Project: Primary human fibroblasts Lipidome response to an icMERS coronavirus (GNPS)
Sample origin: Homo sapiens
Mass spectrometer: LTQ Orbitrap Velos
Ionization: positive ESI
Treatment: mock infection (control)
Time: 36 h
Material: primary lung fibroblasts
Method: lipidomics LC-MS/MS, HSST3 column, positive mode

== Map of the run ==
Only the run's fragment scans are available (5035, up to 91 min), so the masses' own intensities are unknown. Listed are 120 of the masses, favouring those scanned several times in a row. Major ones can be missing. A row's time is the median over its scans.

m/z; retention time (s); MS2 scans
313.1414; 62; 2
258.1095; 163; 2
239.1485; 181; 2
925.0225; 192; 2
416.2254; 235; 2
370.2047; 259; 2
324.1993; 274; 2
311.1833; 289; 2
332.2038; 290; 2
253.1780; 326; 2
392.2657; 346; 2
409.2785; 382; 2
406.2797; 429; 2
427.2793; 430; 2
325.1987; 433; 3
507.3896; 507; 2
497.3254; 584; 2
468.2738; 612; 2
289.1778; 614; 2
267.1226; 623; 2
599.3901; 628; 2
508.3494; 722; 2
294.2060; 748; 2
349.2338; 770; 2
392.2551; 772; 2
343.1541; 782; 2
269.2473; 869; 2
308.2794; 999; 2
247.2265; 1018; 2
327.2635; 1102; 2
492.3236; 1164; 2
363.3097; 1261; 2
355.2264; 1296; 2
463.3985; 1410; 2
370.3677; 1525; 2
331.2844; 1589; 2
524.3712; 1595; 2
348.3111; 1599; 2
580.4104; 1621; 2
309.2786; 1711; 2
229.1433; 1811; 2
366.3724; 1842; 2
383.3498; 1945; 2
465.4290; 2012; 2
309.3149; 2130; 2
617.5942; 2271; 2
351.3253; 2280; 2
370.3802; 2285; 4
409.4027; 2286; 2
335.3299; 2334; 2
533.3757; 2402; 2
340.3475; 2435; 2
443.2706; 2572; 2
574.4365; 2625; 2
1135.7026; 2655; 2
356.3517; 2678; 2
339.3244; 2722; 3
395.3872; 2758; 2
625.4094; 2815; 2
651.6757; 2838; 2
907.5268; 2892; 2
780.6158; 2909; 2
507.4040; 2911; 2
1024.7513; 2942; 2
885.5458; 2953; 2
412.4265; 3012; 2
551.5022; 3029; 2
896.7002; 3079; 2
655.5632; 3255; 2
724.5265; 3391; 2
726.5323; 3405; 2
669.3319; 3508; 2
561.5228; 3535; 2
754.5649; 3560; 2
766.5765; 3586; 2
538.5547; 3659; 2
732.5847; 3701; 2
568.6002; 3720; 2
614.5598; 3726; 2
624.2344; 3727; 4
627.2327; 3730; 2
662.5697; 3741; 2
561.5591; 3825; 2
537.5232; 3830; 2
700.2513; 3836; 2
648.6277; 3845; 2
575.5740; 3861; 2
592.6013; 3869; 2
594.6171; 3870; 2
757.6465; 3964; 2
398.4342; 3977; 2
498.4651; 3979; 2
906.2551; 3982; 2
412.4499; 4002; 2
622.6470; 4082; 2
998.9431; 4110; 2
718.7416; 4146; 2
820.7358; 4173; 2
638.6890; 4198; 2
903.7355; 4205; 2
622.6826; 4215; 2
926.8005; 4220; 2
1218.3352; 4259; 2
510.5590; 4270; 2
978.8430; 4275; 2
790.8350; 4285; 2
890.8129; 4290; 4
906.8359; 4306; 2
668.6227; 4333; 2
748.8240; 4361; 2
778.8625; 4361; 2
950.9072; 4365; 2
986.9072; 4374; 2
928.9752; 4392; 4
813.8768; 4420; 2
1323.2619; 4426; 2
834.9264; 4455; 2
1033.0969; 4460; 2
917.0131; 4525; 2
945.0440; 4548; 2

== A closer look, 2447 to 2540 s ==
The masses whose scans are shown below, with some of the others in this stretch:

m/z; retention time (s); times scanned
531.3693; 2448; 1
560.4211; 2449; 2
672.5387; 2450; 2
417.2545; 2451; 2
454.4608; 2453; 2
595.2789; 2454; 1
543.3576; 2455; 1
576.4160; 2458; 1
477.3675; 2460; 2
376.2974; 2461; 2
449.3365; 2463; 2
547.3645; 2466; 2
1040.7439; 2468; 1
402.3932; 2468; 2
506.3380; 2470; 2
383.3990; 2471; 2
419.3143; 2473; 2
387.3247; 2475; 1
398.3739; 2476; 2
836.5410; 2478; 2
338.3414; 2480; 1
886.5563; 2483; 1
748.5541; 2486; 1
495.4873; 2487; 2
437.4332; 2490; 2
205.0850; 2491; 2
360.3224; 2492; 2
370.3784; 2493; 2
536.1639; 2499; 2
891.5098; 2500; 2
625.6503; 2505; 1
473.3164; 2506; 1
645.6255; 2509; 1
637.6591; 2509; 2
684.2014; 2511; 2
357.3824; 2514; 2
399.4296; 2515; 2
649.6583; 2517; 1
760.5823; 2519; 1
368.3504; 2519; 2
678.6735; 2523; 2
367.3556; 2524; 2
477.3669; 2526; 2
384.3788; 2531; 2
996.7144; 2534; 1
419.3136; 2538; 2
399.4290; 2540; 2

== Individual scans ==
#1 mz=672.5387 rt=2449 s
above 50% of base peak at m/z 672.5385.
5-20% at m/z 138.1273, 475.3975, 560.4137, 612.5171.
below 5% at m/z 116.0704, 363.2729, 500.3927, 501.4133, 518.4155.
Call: Losses from the precursor: C2H4O2 to 612.5171. Tentative formulas, best first: C38H74NO8+ 0.59. If right, neutral C38H73NO8, [M+H]+. If C38H74NO8+: fragment formulas: 612.5171 C36H70NO6+, 560.4137 C30H58NO8+, 501.4133 C29H57O6+, 500.3927 C28H54NO6+, 475.3975 C27H55O6+, 363.2729 C19H39O6+, 138.1273 C9H16N+, 116.0704 C5H10NO2+. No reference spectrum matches.

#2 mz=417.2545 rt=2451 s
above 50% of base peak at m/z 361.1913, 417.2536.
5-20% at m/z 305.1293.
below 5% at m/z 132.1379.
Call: Losses from the precursor: C4H8 to 361.1913. Tentative formulas, best first: C27H33N2O2+ 0.19. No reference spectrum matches.

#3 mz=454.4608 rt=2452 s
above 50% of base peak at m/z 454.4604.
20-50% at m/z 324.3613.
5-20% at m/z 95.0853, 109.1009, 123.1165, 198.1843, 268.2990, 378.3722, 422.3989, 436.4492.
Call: The ion is C29H60NO2+.
Peaks: 95.0853 = C7H11+; 109.1009 = C8H13+; 123.1165 = C9H15+; 198.1843 = C12H24NO+; 268.2990 = C18H38N+ (loss of C11H22O2); 324.3613 = C22H46N+ (loss of C7H14O2); 436.4492 = C29H58NO+ (loss of H2O); 454.4604 = C29H60NO2+ (precursor)

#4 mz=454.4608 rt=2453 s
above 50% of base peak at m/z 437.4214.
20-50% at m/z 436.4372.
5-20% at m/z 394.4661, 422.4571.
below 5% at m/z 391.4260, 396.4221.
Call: Best ion formula, uncertain: C29H60NO2+.

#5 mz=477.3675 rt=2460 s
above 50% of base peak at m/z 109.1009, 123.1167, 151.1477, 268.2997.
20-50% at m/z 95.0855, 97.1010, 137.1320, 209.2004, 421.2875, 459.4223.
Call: Tentative formulas, best first: C28H49N2O4+ 0.53. If right, neutral C28H48N2O4, [M+H]+. If C28H49N2O4+: fragments: 268.2997 C18H38N+, 209.2004 C13H25N2+, 151.1477 C11H19+, 137.1320 C10H17+, 123.1167 C9H15+, 109.1009 C8H13+, 97.1010 C7H13+, 95.0855 C7H11+. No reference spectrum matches.

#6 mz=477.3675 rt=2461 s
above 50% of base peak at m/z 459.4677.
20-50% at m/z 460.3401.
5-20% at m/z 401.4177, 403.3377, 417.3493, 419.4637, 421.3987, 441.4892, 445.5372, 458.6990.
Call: Best ion formula, uncertain: C28H49N2O4+.

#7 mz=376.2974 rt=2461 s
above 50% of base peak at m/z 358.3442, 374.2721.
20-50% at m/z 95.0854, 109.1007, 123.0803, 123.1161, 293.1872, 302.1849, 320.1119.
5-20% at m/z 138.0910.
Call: Fragments with one fitting formula: 123.1161 C9H15+, 109.1007 C8H13+, 95.0854 C7H11+. No formula scored well. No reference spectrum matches.

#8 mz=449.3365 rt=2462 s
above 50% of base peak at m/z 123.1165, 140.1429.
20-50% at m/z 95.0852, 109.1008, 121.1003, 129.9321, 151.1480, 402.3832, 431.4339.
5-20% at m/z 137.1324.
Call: Fragments with one fitting formula: 151.1480 C11H19+, 140.1429 C9H18N+, 137.1324 C10H17+, 123.1165 C9H15+, 121.1003 C9H13+, 109.1008 C8H13+, 95.0852 C7H11+. Tentative formulas, best first: C26H45N2O4+ 0.36. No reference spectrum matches.

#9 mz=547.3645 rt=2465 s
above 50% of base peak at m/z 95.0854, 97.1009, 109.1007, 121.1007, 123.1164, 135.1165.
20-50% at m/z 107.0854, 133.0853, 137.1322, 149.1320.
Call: Fragments with one fitting formula: 149.1320 C11H17+, 137.1322 C10H17+, 135.1165 C10H15+, 123.1164 C9H15+, 121.1007 C9H13+, 109.1007 C8H13+, 107.0854 C8H11+, 97.1009 C7H13+, 95.0854 C7H11+. Tentative formulas, best first: C32H51O7+ 0.12. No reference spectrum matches.

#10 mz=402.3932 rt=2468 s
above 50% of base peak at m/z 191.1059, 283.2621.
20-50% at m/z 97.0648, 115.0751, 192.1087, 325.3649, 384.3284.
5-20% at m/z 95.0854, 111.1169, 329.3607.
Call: Best ion formula, uncertain: C24H52NO3+. This ion alone may not settle the call.

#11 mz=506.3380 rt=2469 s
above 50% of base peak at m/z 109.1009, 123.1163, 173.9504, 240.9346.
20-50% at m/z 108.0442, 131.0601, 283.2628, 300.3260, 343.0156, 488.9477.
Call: Fragments with one fitting formula: 131.0601 C8H7N2+, 123.1163 C9H15+, 109.1009 C8H13+. No formula scored well. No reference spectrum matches.

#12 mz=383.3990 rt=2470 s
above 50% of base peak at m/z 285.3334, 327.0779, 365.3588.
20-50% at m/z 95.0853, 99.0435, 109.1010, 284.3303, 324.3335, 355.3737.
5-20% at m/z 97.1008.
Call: Fragments with one fitting formula: 109.1010 C8H13+, 97.1008 C7H13+, 95.0853 C7H11+. No formula scored well. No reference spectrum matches.

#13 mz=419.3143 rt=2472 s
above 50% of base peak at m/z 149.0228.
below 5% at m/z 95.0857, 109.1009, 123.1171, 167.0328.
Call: C26H43O4+; most likely C26H42O4 as [M+H]+. No structure assigned.
Peaks: 149.0228 = C8H5O3+; 167.0328 = C8H7O4+

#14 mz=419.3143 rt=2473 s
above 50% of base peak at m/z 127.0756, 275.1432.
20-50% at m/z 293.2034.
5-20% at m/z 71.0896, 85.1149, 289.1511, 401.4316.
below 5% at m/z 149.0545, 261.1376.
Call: The ion is C26H43O4+. This scan alone may not settle the call. Some main peaks are unassigned, so the spectrum may be mixed.

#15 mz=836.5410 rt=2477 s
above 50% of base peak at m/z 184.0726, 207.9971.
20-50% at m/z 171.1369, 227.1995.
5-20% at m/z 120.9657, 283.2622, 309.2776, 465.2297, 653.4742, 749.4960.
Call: A weak lead: PS 40:6, C46H78NO10P, [M+H]+.
Peaks: 171.1369 = C10H19O2+; 184.0726 = C5H15NO4P+; 227.1995 = C14H27O2+; 283.2622 = C18H35O2+; 309.2776 = C20H37O2+

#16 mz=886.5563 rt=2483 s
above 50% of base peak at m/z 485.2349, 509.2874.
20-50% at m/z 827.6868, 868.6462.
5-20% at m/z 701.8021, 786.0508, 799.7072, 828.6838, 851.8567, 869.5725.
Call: Best ion formula, uncertain: C50H81NO10P+. This ion alone may not settle the call.

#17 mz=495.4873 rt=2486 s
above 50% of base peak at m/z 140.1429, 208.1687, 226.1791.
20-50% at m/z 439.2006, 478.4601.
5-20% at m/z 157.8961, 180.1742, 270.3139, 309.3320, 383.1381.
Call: Best ion formula, uncertain: C31H63N2O2+.
Peaks: 140.1429 = C9H18N+; 180.1742 = C12H22N+; 208.1687 = C13H22NO+; 226.1791 = C13H24NO2+; 270.3139 = C18H40N+; 478.4601 = C31H60NO2+ (loss of NH3)

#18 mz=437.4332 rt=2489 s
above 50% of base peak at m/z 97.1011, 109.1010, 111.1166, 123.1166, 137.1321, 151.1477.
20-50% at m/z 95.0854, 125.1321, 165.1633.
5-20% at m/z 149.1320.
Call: C29H57O2+; most likely C29H56O2 as [M+H]+. No structure assigned.
Peaks: 95.0854 = C7H11+; 97.1011 = C7H13+; 109.1010 = C8H13+; 111.1166 = C8H15+; 123.1166 = C9H15+; 125.1321 = C9H17+; 137.1321 = C10H17+; 149.1320 = C11H17+; 151.1477 = C11H19+; 165.1633 = C12H21+

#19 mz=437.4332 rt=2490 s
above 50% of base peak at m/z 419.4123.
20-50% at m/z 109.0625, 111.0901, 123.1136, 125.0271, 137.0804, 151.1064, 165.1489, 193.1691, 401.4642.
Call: The ion is C29H57O2+. This scan alone may not settle the call. Some main peaks are unassigned, so the spectrum may be mixed.

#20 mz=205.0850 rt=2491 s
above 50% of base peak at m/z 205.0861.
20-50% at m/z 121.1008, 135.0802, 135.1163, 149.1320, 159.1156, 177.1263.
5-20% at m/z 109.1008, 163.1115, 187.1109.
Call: The ion is C12H13O3+.

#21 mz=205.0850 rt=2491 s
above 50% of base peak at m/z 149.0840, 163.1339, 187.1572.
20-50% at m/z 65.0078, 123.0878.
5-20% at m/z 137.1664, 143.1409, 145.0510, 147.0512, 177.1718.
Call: The ion is C12H13O3+. This scan alone may not settle the call. Some main peaks are unassigned, so the spectrum may be mixed.

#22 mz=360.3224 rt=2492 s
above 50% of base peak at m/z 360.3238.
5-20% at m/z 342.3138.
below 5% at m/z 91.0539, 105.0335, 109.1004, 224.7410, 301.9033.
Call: Best ion formula, uncertain: C22H43NNaO+. This ion alone may not settle the call.
Peaks: 91.0539 = C7H7+; 109.1004 = C8H13+; 342.3138 = C22H41NNa+ (loss of H2O); 360.3238 = C22H43NNaO+ (precursor)

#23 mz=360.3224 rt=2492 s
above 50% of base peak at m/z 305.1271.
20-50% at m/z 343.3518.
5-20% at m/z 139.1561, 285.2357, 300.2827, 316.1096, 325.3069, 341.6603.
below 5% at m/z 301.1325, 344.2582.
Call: Best ion formula, uncertain: C22H43NNaO+. This ion alone may not settle the call.

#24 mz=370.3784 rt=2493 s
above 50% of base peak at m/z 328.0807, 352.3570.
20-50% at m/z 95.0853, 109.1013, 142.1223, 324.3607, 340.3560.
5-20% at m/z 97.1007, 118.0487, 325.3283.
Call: Fragments with one fitting formula: 118.0487 C4H8NO3+, 109.1013 C8H13+, 97.1007 C7H13+, 95.0853 C7H11+. No formula scored well. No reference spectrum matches.

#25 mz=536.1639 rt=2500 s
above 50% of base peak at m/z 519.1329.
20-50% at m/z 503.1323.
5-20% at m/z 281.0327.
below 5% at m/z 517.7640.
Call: Reads as siloxane background ion. This scan alone may not settle the call.

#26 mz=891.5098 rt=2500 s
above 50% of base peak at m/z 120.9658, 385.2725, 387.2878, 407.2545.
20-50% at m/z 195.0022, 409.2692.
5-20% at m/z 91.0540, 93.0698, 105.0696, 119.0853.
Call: Best ion formula, uncertain: C50H77NaO10P+.
Peaks: 91.0540 = C7H7+; 93.0698 = C7H9+; 105.0696 = C8H9+; 119.0853 = C9H11+; 195.0022 = C3H9NaO6P+

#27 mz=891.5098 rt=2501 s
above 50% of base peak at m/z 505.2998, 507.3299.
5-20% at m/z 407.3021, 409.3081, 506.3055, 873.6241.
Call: Best ion formula, uncertain: C50H77NaO10P+. This scan alone may not settle the call.

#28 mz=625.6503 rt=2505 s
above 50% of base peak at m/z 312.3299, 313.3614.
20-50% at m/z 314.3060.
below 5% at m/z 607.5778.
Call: Best ion formula, uncertain: C40H83N2O2+. What was isolated is the M+2 isotope of that ion.

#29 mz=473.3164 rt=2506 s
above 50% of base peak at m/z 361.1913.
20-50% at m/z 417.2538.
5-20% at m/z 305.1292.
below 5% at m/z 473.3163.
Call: C29H46O3P+; most likely C29H45O3P as [M+H]+. No structure assigned.
Peaks: 305.1292 = C17H22O3P+ (loss of C12H24); 361.1913 = C21H30O3P+ (loss of C8H16); 417.2538 = C25H38O3P+ (loss of C4H8); 473.3163 = C29H46O3P+ (precursor)

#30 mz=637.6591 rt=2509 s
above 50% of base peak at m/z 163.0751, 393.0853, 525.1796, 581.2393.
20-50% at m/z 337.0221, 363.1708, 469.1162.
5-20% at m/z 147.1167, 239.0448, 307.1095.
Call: Fragments with one fitting formula: 147.1167 C11H15+. No formula scored well. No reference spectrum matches.

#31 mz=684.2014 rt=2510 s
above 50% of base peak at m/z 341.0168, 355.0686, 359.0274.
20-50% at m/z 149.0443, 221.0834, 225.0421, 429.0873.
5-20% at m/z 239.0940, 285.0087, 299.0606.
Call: Reads as siloxane background ion.

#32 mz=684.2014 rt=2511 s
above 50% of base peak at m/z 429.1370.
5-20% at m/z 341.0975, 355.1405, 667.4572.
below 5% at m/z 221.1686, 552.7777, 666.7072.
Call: Reads as siloxane background ion. This scan alone may not settle the call.

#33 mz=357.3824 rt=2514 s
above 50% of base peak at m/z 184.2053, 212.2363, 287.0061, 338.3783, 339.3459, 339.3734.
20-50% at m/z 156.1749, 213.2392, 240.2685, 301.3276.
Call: Losses from the precursor: H2O to 339.3734. Fragments with one fitting formula: 156.1749 C10H22N+. No formula scored well. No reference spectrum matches.

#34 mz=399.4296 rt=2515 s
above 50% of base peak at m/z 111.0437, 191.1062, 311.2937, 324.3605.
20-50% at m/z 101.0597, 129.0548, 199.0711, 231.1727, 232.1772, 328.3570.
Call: Fragments with one fitting formula: 129.0548 C6H9O3+. No formula scored well. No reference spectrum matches.

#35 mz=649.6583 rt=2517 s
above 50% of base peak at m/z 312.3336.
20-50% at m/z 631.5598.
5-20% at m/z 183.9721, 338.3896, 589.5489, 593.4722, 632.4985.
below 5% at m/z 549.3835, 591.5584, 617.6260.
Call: Best ion formula, uncertain: C42H85N2O2+. This scan alone may not settle the call. Some main peaks are unassigned, so the spectrum may be mixed.

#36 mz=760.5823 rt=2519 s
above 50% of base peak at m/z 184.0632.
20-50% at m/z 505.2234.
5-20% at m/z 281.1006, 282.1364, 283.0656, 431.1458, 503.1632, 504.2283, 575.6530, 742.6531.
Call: Best ion formula, uncertain: C42H83NO8P+.
Peaks: 282.1364 = C15H23O3P+•

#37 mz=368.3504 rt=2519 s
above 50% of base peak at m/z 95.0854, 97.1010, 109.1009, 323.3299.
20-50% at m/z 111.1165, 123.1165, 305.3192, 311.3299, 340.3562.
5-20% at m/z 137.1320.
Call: Best ion formula, uncertain: C23H46NO2+.
Peaks: 95.0854 = C7H11+; 97.1010 = C7H13+; 109.1009 = C8H13+; 111.1165 = C8H15+; 123.1165 = C9H15+; 137.1320 = C10H17+; 305.3192 = C22H41+ (loss of CH5NO2); 311.3299 = C21H43O+ (loss of C2H3NO); 323.3299 = C22H43O+ (loss of CH3NO); 340.3562 = C22H46NO+ (loss of CO)

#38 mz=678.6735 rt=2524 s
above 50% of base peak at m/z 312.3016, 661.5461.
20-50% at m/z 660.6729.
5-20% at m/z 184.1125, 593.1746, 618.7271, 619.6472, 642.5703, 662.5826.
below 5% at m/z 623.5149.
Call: Best ion formula, uncertain: C44H88NO3+.

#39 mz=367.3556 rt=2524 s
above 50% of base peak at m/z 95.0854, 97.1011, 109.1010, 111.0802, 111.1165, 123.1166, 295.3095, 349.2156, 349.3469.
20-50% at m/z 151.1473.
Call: The ion is C24H47O2+.
Peaks: 95.0854 = C7H11+; 97.1011 = C7H13+; 109.1010 = C8H13+; 111.0802 = C7H11O+; 111.1165 = C8H15+; 123.1166 = C9H15+; 151.1473 = C11H19+; 349.3469 = C24H45O+ (loss of H2O)

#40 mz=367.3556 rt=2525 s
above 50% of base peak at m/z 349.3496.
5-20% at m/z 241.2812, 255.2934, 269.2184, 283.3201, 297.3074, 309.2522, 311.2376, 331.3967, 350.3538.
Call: Best ion formula, uncertain: C24H47O2+.

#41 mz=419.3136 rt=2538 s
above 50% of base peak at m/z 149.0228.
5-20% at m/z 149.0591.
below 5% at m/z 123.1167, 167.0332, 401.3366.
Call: C26H43O4+; most likely C26H42O4 as [M+H]+. No structure assigned.
Peaks: 149.0228 = C8H5O3+; 149.0591 = C9H9O2+; 167.0332 = C8H7O4+

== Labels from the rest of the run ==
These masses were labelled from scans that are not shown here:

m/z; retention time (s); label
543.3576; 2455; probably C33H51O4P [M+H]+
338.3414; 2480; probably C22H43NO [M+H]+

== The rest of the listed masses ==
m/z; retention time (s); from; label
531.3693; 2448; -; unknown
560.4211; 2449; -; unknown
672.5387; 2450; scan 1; unknown
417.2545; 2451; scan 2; unknown
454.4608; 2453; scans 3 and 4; C29H60NO2+
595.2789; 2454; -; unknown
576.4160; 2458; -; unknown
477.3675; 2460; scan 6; tentatively C28H49N2O4+
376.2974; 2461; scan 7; unknown
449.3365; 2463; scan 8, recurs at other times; unknown (perhaps background, or a peak's tail)
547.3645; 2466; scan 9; unknown
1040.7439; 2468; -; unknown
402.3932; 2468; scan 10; tentatively C24H52NO3+
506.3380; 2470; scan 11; unknown
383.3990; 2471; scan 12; unknown
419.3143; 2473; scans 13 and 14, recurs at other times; probably C26H42O4 [M+H]+ (perhaps background, or a peak's tail)
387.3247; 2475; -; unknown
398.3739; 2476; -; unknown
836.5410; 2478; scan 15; tentatively PS 40:6, C46H78NO10P [M+H]+
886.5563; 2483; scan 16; tentatively C50H81NO10P+
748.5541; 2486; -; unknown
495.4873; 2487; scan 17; tentatively C31H63N2O2+
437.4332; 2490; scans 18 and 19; probably C29H56O2 [M+H]+
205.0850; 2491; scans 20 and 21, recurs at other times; probably C12H13O3+ (perhaps background, or a peak's tail)
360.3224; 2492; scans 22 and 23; tentatively C22H43NNaO+
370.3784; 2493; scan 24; unknown
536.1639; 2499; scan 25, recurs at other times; probably a siloxane background ion (perhaps background, or a peak's tail)
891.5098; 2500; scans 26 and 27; tentatively C50H77NaO10P+
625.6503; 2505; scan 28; perhaps an isotope peak of C40H83N2O2+
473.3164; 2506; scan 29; probably C29H45O3P [M+H]+
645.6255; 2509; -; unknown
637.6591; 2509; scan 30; unknown
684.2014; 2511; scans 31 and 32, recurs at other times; probably a siloxane background ion (perhaps background, or a peak's tail)
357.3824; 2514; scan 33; unknown
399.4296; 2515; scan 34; unknown
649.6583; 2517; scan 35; tentatively C42H85N2O2+ (the spectrum may be mixed)
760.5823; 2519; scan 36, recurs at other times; tentatively C42H83NO8P+ (perhaps background, or a peak's tail)
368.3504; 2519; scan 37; tentatively C23H46NO2+
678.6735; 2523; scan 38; tentatively C44H88NO3+
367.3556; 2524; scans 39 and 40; C24H47O2+
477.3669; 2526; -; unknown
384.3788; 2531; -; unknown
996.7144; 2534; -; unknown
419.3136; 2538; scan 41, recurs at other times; probably C26H42O4 [M+H]+ (perhaps background, or a peak's tail)
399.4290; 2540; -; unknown